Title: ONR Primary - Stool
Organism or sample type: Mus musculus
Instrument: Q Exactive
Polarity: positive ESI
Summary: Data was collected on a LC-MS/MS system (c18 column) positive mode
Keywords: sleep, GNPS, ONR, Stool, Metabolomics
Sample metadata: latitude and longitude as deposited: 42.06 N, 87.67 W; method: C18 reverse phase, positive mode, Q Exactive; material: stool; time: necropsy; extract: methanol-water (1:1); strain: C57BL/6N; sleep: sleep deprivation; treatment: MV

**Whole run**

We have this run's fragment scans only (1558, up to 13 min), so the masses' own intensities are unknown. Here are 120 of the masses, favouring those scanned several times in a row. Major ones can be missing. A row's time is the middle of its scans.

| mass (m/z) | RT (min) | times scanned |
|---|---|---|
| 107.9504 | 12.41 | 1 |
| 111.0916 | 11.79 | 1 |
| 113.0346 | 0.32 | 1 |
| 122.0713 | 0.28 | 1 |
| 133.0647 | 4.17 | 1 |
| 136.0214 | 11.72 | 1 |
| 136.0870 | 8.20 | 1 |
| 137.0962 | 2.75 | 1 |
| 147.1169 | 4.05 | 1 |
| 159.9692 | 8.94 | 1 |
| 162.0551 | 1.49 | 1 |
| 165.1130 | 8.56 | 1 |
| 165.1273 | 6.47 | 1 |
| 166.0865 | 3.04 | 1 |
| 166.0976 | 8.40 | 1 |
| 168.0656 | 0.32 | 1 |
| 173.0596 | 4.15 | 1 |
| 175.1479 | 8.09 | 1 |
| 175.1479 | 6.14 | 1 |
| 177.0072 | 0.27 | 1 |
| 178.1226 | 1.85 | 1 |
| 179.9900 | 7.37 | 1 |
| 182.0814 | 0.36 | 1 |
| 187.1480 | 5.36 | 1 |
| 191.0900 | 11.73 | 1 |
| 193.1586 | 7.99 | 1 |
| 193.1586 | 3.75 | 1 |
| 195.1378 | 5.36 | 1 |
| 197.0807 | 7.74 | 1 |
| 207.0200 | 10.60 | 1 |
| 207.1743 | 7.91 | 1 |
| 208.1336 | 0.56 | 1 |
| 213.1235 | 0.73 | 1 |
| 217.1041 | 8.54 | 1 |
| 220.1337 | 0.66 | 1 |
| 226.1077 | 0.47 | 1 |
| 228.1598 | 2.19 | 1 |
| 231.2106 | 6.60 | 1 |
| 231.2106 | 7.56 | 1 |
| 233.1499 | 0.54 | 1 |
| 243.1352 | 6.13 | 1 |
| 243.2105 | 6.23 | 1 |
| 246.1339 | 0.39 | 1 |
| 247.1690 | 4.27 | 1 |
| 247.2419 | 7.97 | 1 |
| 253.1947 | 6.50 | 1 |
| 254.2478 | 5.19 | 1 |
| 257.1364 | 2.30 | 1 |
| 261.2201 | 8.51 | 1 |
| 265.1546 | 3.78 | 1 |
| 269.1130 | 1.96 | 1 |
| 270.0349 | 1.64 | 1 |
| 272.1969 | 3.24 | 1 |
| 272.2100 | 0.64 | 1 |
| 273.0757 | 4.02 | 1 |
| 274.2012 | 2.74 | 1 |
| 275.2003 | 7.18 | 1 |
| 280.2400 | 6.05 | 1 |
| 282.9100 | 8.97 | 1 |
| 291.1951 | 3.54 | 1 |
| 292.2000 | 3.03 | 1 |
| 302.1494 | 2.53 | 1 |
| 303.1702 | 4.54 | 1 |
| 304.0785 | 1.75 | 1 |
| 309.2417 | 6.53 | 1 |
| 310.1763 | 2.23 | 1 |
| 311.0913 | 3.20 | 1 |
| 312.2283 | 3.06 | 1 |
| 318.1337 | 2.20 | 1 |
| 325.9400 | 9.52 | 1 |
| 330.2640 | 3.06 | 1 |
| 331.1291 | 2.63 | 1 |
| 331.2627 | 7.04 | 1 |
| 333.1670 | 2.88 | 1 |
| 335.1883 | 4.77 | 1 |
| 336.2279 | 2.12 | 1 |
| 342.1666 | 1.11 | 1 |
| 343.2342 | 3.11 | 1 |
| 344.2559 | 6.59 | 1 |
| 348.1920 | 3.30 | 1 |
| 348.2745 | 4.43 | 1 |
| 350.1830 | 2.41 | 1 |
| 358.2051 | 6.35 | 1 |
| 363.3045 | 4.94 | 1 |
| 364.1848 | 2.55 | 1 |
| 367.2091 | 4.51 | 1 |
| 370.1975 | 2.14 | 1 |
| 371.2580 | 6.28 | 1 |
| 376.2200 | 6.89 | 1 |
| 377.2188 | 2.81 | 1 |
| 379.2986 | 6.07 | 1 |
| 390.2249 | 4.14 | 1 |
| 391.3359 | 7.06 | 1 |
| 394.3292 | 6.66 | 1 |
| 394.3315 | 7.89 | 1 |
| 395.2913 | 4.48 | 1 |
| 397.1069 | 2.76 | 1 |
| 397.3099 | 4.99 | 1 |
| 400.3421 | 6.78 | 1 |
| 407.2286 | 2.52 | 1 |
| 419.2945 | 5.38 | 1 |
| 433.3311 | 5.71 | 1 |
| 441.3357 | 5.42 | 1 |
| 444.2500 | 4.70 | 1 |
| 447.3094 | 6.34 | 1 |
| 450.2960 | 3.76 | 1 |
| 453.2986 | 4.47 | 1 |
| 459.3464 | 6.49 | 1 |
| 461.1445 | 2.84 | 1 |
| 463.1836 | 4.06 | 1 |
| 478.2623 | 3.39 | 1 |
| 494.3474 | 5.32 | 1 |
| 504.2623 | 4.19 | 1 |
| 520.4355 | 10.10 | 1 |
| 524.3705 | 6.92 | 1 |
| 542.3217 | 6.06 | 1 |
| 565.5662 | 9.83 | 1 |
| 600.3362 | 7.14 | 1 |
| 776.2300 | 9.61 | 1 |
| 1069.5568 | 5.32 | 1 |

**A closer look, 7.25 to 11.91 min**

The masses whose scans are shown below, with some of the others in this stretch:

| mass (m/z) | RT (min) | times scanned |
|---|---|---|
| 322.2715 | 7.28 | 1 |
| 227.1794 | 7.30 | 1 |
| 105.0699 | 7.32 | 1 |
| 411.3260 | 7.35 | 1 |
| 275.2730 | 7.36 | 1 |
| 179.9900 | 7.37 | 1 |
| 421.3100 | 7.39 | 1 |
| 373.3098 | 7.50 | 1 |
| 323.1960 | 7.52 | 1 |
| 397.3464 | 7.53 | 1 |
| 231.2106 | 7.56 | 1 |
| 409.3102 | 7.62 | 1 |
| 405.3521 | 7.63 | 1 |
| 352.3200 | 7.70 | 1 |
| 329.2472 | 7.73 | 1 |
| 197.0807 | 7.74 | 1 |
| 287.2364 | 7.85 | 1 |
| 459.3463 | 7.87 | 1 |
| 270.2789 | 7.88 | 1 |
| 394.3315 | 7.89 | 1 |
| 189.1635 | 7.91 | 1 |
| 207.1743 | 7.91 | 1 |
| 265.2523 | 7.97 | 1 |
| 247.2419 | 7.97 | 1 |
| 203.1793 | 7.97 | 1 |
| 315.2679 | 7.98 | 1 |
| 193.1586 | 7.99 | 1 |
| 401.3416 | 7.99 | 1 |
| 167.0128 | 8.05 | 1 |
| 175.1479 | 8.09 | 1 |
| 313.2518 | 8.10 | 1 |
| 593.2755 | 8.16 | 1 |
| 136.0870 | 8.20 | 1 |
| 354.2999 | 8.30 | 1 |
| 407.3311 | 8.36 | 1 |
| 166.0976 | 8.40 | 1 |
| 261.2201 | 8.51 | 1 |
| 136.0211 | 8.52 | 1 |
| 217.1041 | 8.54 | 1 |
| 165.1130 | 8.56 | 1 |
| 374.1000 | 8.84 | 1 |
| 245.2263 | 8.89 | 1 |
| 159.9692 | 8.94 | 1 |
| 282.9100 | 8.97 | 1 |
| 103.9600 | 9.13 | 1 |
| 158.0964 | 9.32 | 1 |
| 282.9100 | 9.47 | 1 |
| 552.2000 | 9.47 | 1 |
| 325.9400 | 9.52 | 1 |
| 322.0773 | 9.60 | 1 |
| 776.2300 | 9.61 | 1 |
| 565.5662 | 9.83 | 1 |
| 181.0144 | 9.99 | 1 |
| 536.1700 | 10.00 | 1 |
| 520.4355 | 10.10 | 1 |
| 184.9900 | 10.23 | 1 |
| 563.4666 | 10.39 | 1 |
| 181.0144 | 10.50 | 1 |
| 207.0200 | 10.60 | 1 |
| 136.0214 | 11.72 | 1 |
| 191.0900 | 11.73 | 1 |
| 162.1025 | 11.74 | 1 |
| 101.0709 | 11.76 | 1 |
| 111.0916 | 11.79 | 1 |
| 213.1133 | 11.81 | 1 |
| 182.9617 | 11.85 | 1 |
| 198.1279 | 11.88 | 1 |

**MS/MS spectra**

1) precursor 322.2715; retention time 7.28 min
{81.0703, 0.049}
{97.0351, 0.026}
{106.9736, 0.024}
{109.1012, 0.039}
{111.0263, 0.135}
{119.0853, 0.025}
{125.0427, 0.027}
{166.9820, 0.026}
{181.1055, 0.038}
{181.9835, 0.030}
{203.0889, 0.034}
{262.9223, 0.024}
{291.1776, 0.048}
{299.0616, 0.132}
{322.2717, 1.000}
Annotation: Ion formula C18H37NNaO2+; adduct and structure open. Another ion of the same compound would help confirm this.

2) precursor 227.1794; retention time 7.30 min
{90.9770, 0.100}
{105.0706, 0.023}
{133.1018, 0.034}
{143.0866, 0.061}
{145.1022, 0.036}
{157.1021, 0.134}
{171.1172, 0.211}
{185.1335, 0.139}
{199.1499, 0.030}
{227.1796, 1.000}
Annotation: Ion formula C17H23+; adduct and structure open. A better scan would help confirm this.
Structure candidates for C17H24O [M+H-H2O]+, most likely first: Cc1ccc2c(c1)CCC(C)(O)CCC1(C)CC21, p=8% | 1,1,4a,6-tetramethyl-3,4,9,9a-tetrahydro-2H-fluoren-9-ol, Cc1ccc2c(c1)C1(C)CCCC(C)(C)C1C2O, p=5% | CC1(C)CCC(C)(C)c2cc3c(cc21)CCC3O, p=4% | not listed, p=83%
Fragment ions: 105.0706: C8H9+ | 133.1018: C10H13+ (C7H10 lost) | 157.1021: C12H13+ (C5H10 lost) | 171.1172: C13H15+ (C4H8 lost) | 185.1335: C14H17+ (C3H6 lost) | 227.1796: C17H23+ precursor

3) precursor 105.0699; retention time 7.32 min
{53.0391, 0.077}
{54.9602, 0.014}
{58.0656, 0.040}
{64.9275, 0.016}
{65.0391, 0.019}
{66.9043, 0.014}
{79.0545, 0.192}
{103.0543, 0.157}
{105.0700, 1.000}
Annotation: Ion formula C8H9+; adduct and structure open.
Fragment ions: 53.0391: C4H5+ (C4H4 lost) | 65.0391: C5H5+ (C3H4 lost) | 79.0545: C6H7+ (C2H2 lost) | 105.0700: C8H9+ precursor

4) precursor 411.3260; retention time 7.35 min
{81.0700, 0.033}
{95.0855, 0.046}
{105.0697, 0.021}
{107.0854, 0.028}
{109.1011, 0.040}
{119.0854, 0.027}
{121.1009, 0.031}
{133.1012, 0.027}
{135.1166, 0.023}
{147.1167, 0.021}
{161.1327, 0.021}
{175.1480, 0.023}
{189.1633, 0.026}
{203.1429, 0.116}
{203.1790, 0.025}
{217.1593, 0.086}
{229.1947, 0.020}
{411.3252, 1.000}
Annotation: Ion formula C28H43O2+; adduct and structure open.
Fragment ions: 81.0700: C6H9+ | 95.0855: C7H11+ | 105.0697: C8H9+ | 107.0854: C8H11+ | 109.1011: C8H13+ | 119.0854: C9H11+ | 121.1009: C9H13+ | 133.1012: C10H13+ | 135.1166: C10H15+ | 147.1167: C11H15+ | 161.1327: C12H17+ | 175.1480: C13H19+ | 189.1633: C14H21+ | 203.1429: C14H19O+ | 203.1790: C15H23+ | 217.1593: C15H21O+ | 229.1947: C17H25+ | 411.3252: C28H43O2+ precursor

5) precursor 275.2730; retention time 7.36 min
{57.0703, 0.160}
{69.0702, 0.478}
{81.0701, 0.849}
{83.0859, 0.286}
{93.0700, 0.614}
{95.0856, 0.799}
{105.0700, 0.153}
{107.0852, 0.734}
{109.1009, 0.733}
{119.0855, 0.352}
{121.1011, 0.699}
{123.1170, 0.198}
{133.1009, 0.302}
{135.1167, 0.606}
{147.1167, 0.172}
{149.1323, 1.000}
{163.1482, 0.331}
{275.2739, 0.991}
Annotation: Ion formula C20H35+; adduct and structure open.
Fragment ions: 57.0703: C4H9+ | 69.0702: C5H9+ | 81.0701: C6H9+ | 83.0859: C6H11+ | 93.0700: C7H9+ | 95.0856: C7H11+ | 105.0700: C8H9+ | 107.0852: C8H11+ | 109.1009: C8H13+ | 119.0855: C9H11+ | 121.1011: C9H13+ | 123.1170: C9H15+ | 133.1009: C10H13+ | 135.1167: C10H15+ | 147.1167: C11H15+ | 149.1323: C11H17+ | 163.1482: C12H19+ | 275.2739: C20H35+ precursor

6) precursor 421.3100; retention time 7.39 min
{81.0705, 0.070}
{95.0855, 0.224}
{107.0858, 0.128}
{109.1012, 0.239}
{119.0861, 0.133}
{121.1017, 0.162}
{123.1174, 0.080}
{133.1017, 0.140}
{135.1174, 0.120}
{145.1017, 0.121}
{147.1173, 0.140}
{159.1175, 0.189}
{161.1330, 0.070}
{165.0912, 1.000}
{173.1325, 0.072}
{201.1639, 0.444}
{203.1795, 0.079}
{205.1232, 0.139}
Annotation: Best ion formula, uncertain: C29H41O2+.
Fragment ions: 81.0705: C6H9+ | 95.0855: C7H11+ | 107.0858: C8H11+ | 109.1012: C8H13+ | 119.0861: C9H11+ | 121.1017: C9H13+ | 123.1174: C9H15+ | 133.1017: C10H13+ | 135.1174: C10H15+ | 145.1017: C11H13+ | 147.1173: C11H15+ | 159.1175: C12H15+ | 161.1330: C12H17+ | 165.0912: C10H13O2+ | 173.1325: C13H17+ | 201.1639: C15H21+ | 203.1795: C15H23+ | 205.1232: C13H17O2+

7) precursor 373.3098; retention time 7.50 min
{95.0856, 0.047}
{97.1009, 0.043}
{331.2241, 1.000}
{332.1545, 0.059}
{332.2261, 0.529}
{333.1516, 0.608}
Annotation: Best ion formula, uncertain: C25H41O2+. Another ion of the same compound would help confirm this. Some main peaks are unassigned, so the spectrum may be mixed.

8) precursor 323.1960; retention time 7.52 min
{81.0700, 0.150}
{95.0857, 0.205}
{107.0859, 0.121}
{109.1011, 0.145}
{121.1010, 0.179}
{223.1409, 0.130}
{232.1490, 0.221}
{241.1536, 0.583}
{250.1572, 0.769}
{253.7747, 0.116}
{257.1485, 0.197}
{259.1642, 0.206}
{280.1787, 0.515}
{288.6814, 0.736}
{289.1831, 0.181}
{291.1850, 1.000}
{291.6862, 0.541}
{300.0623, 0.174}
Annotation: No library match. No confident formula. Fragments with one fitting formula: 121.1010 C9H13+, 109.1011 C8H13+, 107.0859 C8H11+, 95.0857 C7H11+, 81.0700 C6H9+.

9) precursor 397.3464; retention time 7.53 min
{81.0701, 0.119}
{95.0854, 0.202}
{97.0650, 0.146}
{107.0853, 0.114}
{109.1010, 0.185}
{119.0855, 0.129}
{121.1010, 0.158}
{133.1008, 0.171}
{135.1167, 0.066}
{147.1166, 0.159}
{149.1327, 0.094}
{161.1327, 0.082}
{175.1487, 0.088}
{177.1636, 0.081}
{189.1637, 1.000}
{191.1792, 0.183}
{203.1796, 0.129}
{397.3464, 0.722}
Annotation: Ion formula C28H45O+; adduct and structure open.
Fragment ions: 81.0701: C6H9+ | 95.0854: C7H11+ | 97.0650: C6H9O+ | 107.0853: C8H11+ | 109.1010: C8H13+ | 119.0855: C9H11+ | 121.1010: C9H13+ | 133.1008: C10H13+ | 135.1167: C10H15+ | 147.1166: C11H15+ | 149.1327: C11H17+ | 161.1327: C12H17+ | 175.1487: C13H19+ | 177.1636: C13H21+ | 189.1637: C14H21+ | 191.1792: C14H23+ | 203.1796: C15H23+ | 397.3464: C28H45O+ precursor

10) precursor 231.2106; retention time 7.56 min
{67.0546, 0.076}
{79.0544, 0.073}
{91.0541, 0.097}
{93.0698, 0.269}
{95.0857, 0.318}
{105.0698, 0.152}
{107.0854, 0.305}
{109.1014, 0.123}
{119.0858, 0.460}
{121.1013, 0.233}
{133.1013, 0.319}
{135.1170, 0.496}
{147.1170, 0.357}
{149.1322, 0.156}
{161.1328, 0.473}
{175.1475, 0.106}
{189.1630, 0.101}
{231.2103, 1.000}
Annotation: Ion formula C17H27+; adduct and structure open.
Fragment ions: 67.0546: C5H7+ | 79.0544: C6H7+ | 91.0541: C7H7+ | 93.0698: C7H9+ | 95.0857: C7H11+ | 105.0698: C8H9+ | 107.0854: C8H11+ | 109.1014: C8H13+ | 119.0858: C9H11+ | 121.1013: C9H13+ | 133.1013: C10H13+ (C7H14 lost) | 135.1170: C10H15+ (C7H12 lost) | 147.1170: C11H15+ (C6H12 lost) | 149.1322: C11H17+ (C6H10 lost) | 161.1328: C12H17+ (C5H10 lost) | 175.1475: C13H19+ (C4H8 lost) | 189.1630: C14H21+ (C3H6 lost) | 231.2103: C17H27+ precursor

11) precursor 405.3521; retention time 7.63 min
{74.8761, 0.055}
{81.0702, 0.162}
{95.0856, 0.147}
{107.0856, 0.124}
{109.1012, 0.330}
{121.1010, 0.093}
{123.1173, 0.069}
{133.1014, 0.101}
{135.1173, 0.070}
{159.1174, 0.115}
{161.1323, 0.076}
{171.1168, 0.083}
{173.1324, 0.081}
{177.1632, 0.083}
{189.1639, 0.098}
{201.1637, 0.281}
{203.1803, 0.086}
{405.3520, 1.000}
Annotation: Ion formula C30H45+; adduct and structure open.
Fragment ions: 81.0702: C6H9+ | 95.0856: C7H11+ | 107.0856: C8H11+ | 109.1012: C8H13+ | 121.1010: C9H13+ | 123.1173: C9H15+ | 133.1014: C10H13+ | 135.1173: C10H15+ | 159.1174: C12H15+ | 161.1323: C12H17+ | 171.1168: C13H15+ | 173.1324: C13H17+ | 177.1632: C13H21+ | 189.1639: C14H21+ | 201.1637: C15H21+ | 203.1803: C15H23+ | 405.3520: C30H45+ precursor

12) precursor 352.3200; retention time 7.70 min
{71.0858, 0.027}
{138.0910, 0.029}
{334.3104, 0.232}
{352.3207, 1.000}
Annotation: Ion formula C22H42NO2+; adduct and structure open.
Fragment ions: 71.0858: C5H11+ | 138.0910: C8H12NO+ | 334.3104: C22H40NO+ (H2O lost) | 352.3207: C22H42NO2+ precursor

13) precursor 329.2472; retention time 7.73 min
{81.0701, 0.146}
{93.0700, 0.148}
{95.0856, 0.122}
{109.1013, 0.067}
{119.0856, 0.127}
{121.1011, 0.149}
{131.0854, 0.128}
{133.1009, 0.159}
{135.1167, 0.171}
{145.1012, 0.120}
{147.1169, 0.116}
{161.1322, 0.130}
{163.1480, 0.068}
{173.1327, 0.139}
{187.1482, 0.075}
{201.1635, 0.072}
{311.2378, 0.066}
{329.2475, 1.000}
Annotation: Ion formula C22H33O2+; adduct and structure open. Class: Fatty Acyls.
Fragment ions: 81.0701: C6H9+ | 93.0700: C7H9+ | 95.0856: C7H11+ | 109.1013: C8H13+ | 119.0856: C9H11+ | 121.1011: C9H13+ | 131.0854: C10H11+ | 133.1009: C10H13+ | 135.1167: C10H15+ | 145.1012: C11H13+ | 147.1169: C11H15+ | 161.1322: C12H17+ | 163.1480: C12H19+ | 173.1327: C13H17+ | 187.1482: C14H19+ | 201.1635: C15H21+ | 311.2378: C22H31O+ (H2O lost) | 329.2475: C22H33O2+ precursor

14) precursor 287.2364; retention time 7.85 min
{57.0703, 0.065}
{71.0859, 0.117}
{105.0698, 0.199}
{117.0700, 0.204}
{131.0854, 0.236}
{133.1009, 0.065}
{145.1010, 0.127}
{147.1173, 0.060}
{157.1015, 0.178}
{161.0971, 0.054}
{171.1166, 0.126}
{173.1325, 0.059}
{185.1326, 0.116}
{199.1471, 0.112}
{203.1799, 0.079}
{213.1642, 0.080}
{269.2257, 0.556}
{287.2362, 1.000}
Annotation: Ion formula C20H31O+; adduct and structure open.
Fragment ions: 57.0703: C4H9+ | 71.0859: C5H11+ | 105.0698: C8H9+ | 117.0700: C9H9+ | 131.0854: C10H11+ | 133.1009: C10H13+ | 145.1010: C11H13+ | 147.1173: C11H15+ | 157.1015: C12H13+ | 161.0971: C11H13O+ | 171.1166: C13H15+ | 173.1325: C13H17+ | 185.1326: C14H17+ | 203.1799: C15H23+ (C5H8O lost) | 213.1642: C16H21+ (C4H10O lost) | 269.2257: C20H29+ (H2O lost) | 287.2362: C20H31O+ precursor

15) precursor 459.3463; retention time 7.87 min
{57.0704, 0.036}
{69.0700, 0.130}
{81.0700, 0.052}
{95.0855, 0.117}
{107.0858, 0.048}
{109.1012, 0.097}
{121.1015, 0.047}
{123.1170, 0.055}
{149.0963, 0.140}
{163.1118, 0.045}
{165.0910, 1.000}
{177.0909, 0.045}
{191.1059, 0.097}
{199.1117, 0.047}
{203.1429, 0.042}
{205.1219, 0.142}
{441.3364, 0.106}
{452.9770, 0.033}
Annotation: Ion formula C29H47O4+; adduct and structure open. Class: Prenol lipids.
Fragment ions: 69.0700: C5H9+ | 81.0700: C6H9+ | 95.0855: C7H11+ | 107.0858: C8H11+ | 109.1012: C8H13+ | 121.1015: C9H13+ | 123.1170: C9H15+ | 149.0963: C10H13O+ | 163.1118: C11H15O+ | 165.0910: C10H13O2+ | 177.0909: C11H13O2+ | 191.1059: C12H15O2+ | 199.1117: C14H15O+ | 203.1429: C14H19O+ | 205.1219: C13H17O2+ | 441.3364: C29H45O3+ (H2O lost)

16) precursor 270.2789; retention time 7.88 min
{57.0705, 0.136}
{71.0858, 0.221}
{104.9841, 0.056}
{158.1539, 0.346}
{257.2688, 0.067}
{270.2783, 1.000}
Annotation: Likely formula C17H35NO ([M+H]+, ion C17H36NO+).
Structure candidates for C17H35NO [M+H]+, most likely first: N,N-bis(2-ethylhexyl)formamide, CCCCC(CC)CN(C=O)CC(CC)CCCC, p=28% | N,N-dioctylformamide, CCCCCCCCN(C=O)CCCCCCCC, p=6% | N-octylnonanamide, CCCCCCCCNC(=O)CCCCCCCC, p=4% | not listed, p=62%
Fragment ions: 57.0705: C4H9+ | 71.0858: C5H11+ | 158.1539: C9H20NO+ | 270.2783: C17H36NO+ precursor

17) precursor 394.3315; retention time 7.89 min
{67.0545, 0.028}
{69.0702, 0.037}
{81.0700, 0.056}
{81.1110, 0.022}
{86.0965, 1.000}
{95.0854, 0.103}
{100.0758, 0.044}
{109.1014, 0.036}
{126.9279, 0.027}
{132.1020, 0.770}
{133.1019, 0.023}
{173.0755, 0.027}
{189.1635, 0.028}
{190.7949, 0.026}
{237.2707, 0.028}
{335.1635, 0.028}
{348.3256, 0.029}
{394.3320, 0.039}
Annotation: FA 18:2 amide of leucine, C24H43NO3, [M+H]+ (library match). Class: N-acyl amide.
Fragment ions: 81.0700: C6H9+ | 86.0965: C5H12N+ | 95.0854: C7H11+ | 109.1014: C8H13+ | 132.1020: C6H14NO2+ | 348.3256: C23H42NO+ (CH2O2 lost) | 394.3320: C24H44NO3+ precursor

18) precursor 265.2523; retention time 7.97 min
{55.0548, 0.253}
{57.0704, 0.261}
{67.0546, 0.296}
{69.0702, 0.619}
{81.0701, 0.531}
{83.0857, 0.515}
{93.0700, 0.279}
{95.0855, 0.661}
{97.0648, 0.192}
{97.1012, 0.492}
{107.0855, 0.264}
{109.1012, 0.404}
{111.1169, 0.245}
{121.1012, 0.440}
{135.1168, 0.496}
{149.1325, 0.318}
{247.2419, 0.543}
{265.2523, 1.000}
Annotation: Lipid FA 18:1 (C18H34O2, [M+H-H2O]+), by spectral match. (fatty acid).
Fragment ions: 55.0548: C4H7+ | 57.0704: C4H9+ | 67.0546: C5H7+ | 69.0702: C5H9+ | 81.0701: C6H9+ | 83.0857: C6H11+ | 93.0700: C7H9+ | 95.0855: C7H11+ | 97.0648: C6H9O+ | 97.1012: C7H13+ | 107.0855: C8H11+ | 109.1012: C8H13+ | 111.1169: C8H15+ | 121.1012: C9H13+ | 135.1168: C10H15+ | 149.1325: C11H17+ | 247.2419: C18H31+ (H2O lost) | 265.2523: C18H33O+ precursor

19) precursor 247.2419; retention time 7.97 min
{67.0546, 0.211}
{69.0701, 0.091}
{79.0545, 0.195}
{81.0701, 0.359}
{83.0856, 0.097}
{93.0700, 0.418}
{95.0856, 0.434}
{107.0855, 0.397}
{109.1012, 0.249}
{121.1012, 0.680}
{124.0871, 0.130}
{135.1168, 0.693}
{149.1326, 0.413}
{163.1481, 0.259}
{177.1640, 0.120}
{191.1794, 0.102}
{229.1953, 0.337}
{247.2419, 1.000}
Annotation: Elutes with scan 18, and together they fit one molecule, C18H34O2, as [M+H-H2O]+ there and [M+H-2H2O]+ here. So this ion is probably C18H31+.
Fragment ions: 67.0546: C5H7+ | 69.0701: C5H9+ | 79.0545: C6H7+ | 81.0701: C6H9+ | 83.0856: C6H11+ | 93.0700: C7H9+ | 95.0856: C7H11+ | 107.0855: C8H11+ | 109.1012: C8H13+ | 121.1012: C9H13+ | 135.1168: C10H15+ | 149.1326: C11H17+ (C7H14 lost) | 163.1481: C12H19+ (C6H12 lost) | 177.1640: C13H21+ (C5H10 lost) | 191.1794: C14H23+ (C4H8 lost) | 247.2419: C18H31+ precursor

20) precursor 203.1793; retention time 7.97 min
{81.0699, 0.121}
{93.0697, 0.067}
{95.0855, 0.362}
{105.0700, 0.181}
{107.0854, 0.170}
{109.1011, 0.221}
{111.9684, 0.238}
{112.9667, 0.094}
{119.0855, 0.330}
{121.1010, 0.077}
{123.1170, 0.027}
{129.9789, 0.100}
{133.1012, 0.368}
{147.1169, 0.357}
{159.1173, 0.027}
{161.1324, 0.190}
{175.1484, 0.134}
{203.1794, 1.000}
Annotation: Ion formula C15H23+; adduct and structure open.
Fragment ions: 81.0699: C6H9+ | 93.0697: C7H9+ | 95.0855: C7H11+ | 105.0700: C8H9+ (C7H14 lost) | 107.0854: C8H11+ (C7H12 lost) | 109.1011: C8H13+ (C7H10 lost) | 119.0855: C9H11+ (C6H12 lost) | 121.1010: C9H13+ (C6H10 lost) | 123.1170: C9H15+ (C6H8 lost) | 133.1012: C10H13+ (C5H10 lost) | 147.1169: C11H15+ (C4H8 lost) | 159.1173: C12H15+ (C3H8 lost) | 161.1324: C12H17+ (C3H6 lost) | 175.1484: C13H19+ (C2H4 lost) | 203.1794: C15H23+ precursor

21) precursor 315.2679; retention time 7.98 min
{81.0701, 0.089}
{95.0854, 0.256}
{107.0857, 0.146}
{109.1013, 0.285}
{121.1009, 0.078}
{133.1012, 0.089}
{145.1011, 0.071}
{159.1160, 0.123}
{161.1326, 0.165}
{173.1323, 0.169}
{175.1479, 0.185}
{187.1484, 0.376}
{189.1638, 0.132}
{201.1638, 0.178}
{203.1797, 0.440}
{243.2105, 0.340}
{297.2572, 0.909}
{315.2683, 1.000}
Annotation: Ion formula C22H35O+; adduct and structure open. Class: Steroids and steroid derivatives.
Fragment ions: 81.0701: C6H9+ | 95.0854: C7H11+ | 107.0857: C8H11+ | 109.1013: C8H13+ | 121.1009: C9H13+ | 133.1012: C10H13+ | 145.1011: C11H13+ | 159.1160: C12H15+ | 161.1326: C12H17+ | 173.1323: C13H17+ | 175.1479: C13H19+ | 187.1484: C14H19+ | 189.1638: C14H21+ | 201.1638: C15H21+ | 203.1797: C15H23+ | 243.2105: C18H27+ (C4H8O lost) | 297.2572: C22H33+ (H2O lost) | 315.2683: C22H35O+ precursor

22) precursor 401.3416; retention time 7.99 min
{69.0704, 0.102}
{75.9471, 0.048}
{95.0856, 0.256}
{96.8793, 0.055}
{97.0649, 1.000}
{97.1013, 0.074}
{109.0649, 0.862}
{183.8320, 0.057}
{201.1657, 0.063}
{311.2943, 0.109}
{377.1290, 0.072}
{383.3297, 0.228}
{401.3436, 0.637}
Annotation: Ion formula C27H45O2+; adduct and structure open. Class: Steroids and steroid derivatives.
Fragment ions: 69.0704: C5H9+ | 95.0856: C7H11+ | 97.0649: C6H9O+ | 97.1013: C7H13+ | 109.0649: C7H9O+ | 311.2943: C20H39O2+ (C7H6 lost) | 383.3297: C27H43O+ (H2O lost) | 401.3436: C27H45O2+ precursor

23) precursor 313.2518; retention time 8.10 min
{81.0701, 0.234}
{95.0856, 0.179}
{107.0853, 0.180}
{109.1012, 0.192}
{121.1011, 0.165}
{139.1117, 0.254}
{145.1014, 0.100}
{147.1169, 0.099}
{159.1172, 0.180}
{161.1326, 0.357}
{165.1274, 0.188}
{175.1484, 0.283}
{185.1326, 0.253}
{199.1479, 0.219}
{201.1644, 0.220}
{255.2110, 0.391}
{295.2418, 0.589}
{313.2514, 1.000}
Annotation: Ion formula C22H33O+; adduct and structure open.
Structure candidates, most likely first: CC(C=O)C1CCC2C3=CC=C4CCCCC4(C)C3CCC21C as [M+H]+, p=11% | CC(C=O)C1CCC2C3CC=C4CC(O)CCC4(C)C3CCC12C as [M+H-H2O]+, p=8% | CC(=O)C1CCC2C3=CC=C4CC(C)CCC4(C)C3CCC12C as [M+H]+, p=4% | CC(=O)C1C(C)CC2C3CCC4CC=CCC4(C)C3=CCC21C as [M+H]+, p=4% | not listed, p=73%
Fragment ions: 81.0701: C6H9+ | 95.0856: C7H11+ | 107.0853: C8H11+ | 109.1012: C8H13+ | 121.1011: C9H13+ | 139.1117: C9H15O+ | 145.1014: C11H13+ | 147.1169: C11H15+ | 159.1172: C12H15+ | 161.1326: C12H17+ | 165.1274: C11H17O+ | 175.1484: C13H19+ | 185.1326: C14H17+ | 199.1479: C15H19+ | 201.1644: C15H21+ | 255.2110: C19H27+ (C3H6O lost) | 295.2418: C22H31+ (H2O lost) | 313.2514: C22H33O+ precursor

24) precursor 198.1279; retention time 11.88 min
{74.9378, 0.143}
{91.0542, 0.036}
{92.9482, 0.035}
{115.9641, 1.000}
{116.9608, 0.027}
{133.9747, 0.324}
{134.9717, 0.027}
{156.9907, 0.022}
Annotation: Best ion formula, uncertain: C14H16N+. A better scan would help confirm this. Some main peaks are unassigned, so the spectrum may be mixed.

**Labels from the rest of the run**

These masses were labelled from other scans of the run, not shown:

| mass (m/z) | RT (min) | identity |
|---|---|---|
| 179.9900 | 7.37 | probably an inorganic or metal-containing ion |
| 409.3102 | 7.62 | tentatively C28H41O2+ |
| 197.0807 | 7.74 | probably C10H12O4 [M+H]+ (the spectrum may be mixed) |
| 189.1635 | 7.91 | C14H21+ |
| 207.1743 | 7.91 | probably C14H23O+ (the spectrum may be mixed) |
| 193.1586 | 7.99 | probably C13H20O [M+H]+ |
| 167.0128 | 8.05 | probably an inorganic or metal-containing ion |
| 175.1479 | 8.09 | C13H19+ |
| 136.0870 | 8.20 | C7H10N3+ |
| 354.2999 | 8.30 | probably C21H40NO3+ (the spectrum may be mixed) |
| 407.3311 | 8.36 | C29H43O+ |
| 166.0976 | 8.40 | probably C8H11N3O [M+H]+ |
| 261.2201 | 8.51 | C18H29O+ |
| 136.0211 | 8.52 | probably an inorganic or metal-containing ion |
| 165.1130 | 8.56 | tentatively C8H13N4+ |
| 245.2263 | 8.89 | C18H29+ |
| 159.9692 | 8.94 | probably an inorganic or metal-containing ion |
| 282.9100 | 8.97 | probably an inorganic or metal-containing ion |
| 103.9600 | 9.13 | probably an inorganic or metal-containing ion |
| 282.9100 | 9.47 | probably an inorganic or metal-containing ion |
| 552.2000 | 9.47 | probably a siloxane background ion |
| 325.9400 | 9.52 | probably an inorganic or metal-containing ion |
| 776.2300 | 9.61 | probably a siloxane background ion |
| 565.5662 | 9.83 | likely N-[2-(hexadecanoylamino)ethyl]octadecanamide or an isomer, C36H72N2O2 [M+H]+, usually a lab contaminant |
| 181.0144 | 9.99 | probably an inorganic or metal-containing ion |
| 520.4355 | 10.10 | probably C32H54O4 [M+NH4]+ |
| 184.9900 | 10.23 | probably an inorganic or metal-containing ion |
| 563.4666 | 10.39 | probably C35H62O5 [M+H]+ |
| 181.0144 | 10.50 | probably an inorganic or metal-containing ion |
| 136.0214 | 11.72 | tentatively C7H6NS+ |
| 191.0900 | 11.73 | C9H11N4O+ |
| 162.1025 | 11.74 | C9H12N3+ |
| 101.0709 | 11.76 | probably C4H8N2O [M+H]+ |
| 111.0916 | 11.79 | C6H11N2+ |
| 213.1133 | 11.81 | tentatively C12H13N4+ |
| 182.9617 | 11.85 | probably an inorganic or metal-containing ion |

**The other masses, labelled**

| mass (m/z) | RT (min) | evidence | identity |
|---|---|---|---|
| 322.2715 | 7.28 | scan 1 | probably C18H37NNaO2+ |
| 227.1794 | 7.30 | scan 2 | probably C17H23+ |
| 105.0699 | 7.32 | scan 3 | C8H9+ |
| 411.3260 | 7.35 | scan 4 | C28H43O2+ |
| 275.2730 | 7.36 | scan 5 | C20H35+ |
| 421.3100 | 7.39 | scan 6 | tentatively C29H41O2+ |
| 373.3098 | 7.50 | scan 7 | tentatively C25H41O2+ (the spectrum may be mixed) |
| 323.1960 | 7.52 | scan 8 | unknown |
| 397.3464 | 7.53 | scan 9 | C28H45O+ |
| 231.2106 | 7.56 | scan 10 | C17H27+ |
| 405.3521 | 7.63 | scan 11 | C30H45+ |
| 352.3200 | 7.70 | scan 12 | C22H42NO2+ |
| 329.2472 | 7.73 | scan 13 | C22H33O2+ |
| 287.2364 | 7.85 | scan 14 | C20H31O+ |
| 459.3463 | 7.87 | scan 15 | C29H47O4+ |
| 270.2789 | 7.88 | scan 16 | probably C17H35NO [M+H]+ |
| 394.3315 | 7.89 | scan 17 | putatively FA 18:2 amide of leucine, C24H43NO3 [M+H]+ |
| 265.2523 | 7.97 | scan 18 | putatively FA 18:1, C18H34O2 [M+H-H2O]+ |
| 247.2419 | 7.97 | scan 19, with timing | probably [M+H-2H2O]+ of the molecule that gives 265.2523 (putatively FA 18:1) |
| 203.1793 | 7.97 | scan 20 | C15H23+ |
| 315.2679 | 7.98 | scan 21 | C22H35O+ |
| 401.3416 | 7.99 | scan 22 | C27H45O2+ |
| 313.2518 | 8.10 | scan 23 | C22H33O+ |
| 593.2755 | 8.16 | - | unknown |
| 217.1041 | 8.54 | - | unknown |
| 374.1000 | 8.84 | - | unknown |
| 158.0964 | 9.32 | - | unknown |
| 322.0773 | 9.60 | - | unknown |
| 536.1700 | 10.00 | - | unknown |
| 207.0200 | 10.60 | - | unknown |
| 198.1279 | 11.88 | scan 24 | tentatively C14H16N+ (the spectrum may be mixed) |

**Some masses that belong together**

- At 7.97 min, 2 masses probably come from one molecule, putatively FA 18:1 (C18H34O2): 265.2523 [M+H-H2O]+ and 247.2419 [M+H-2H2O]+.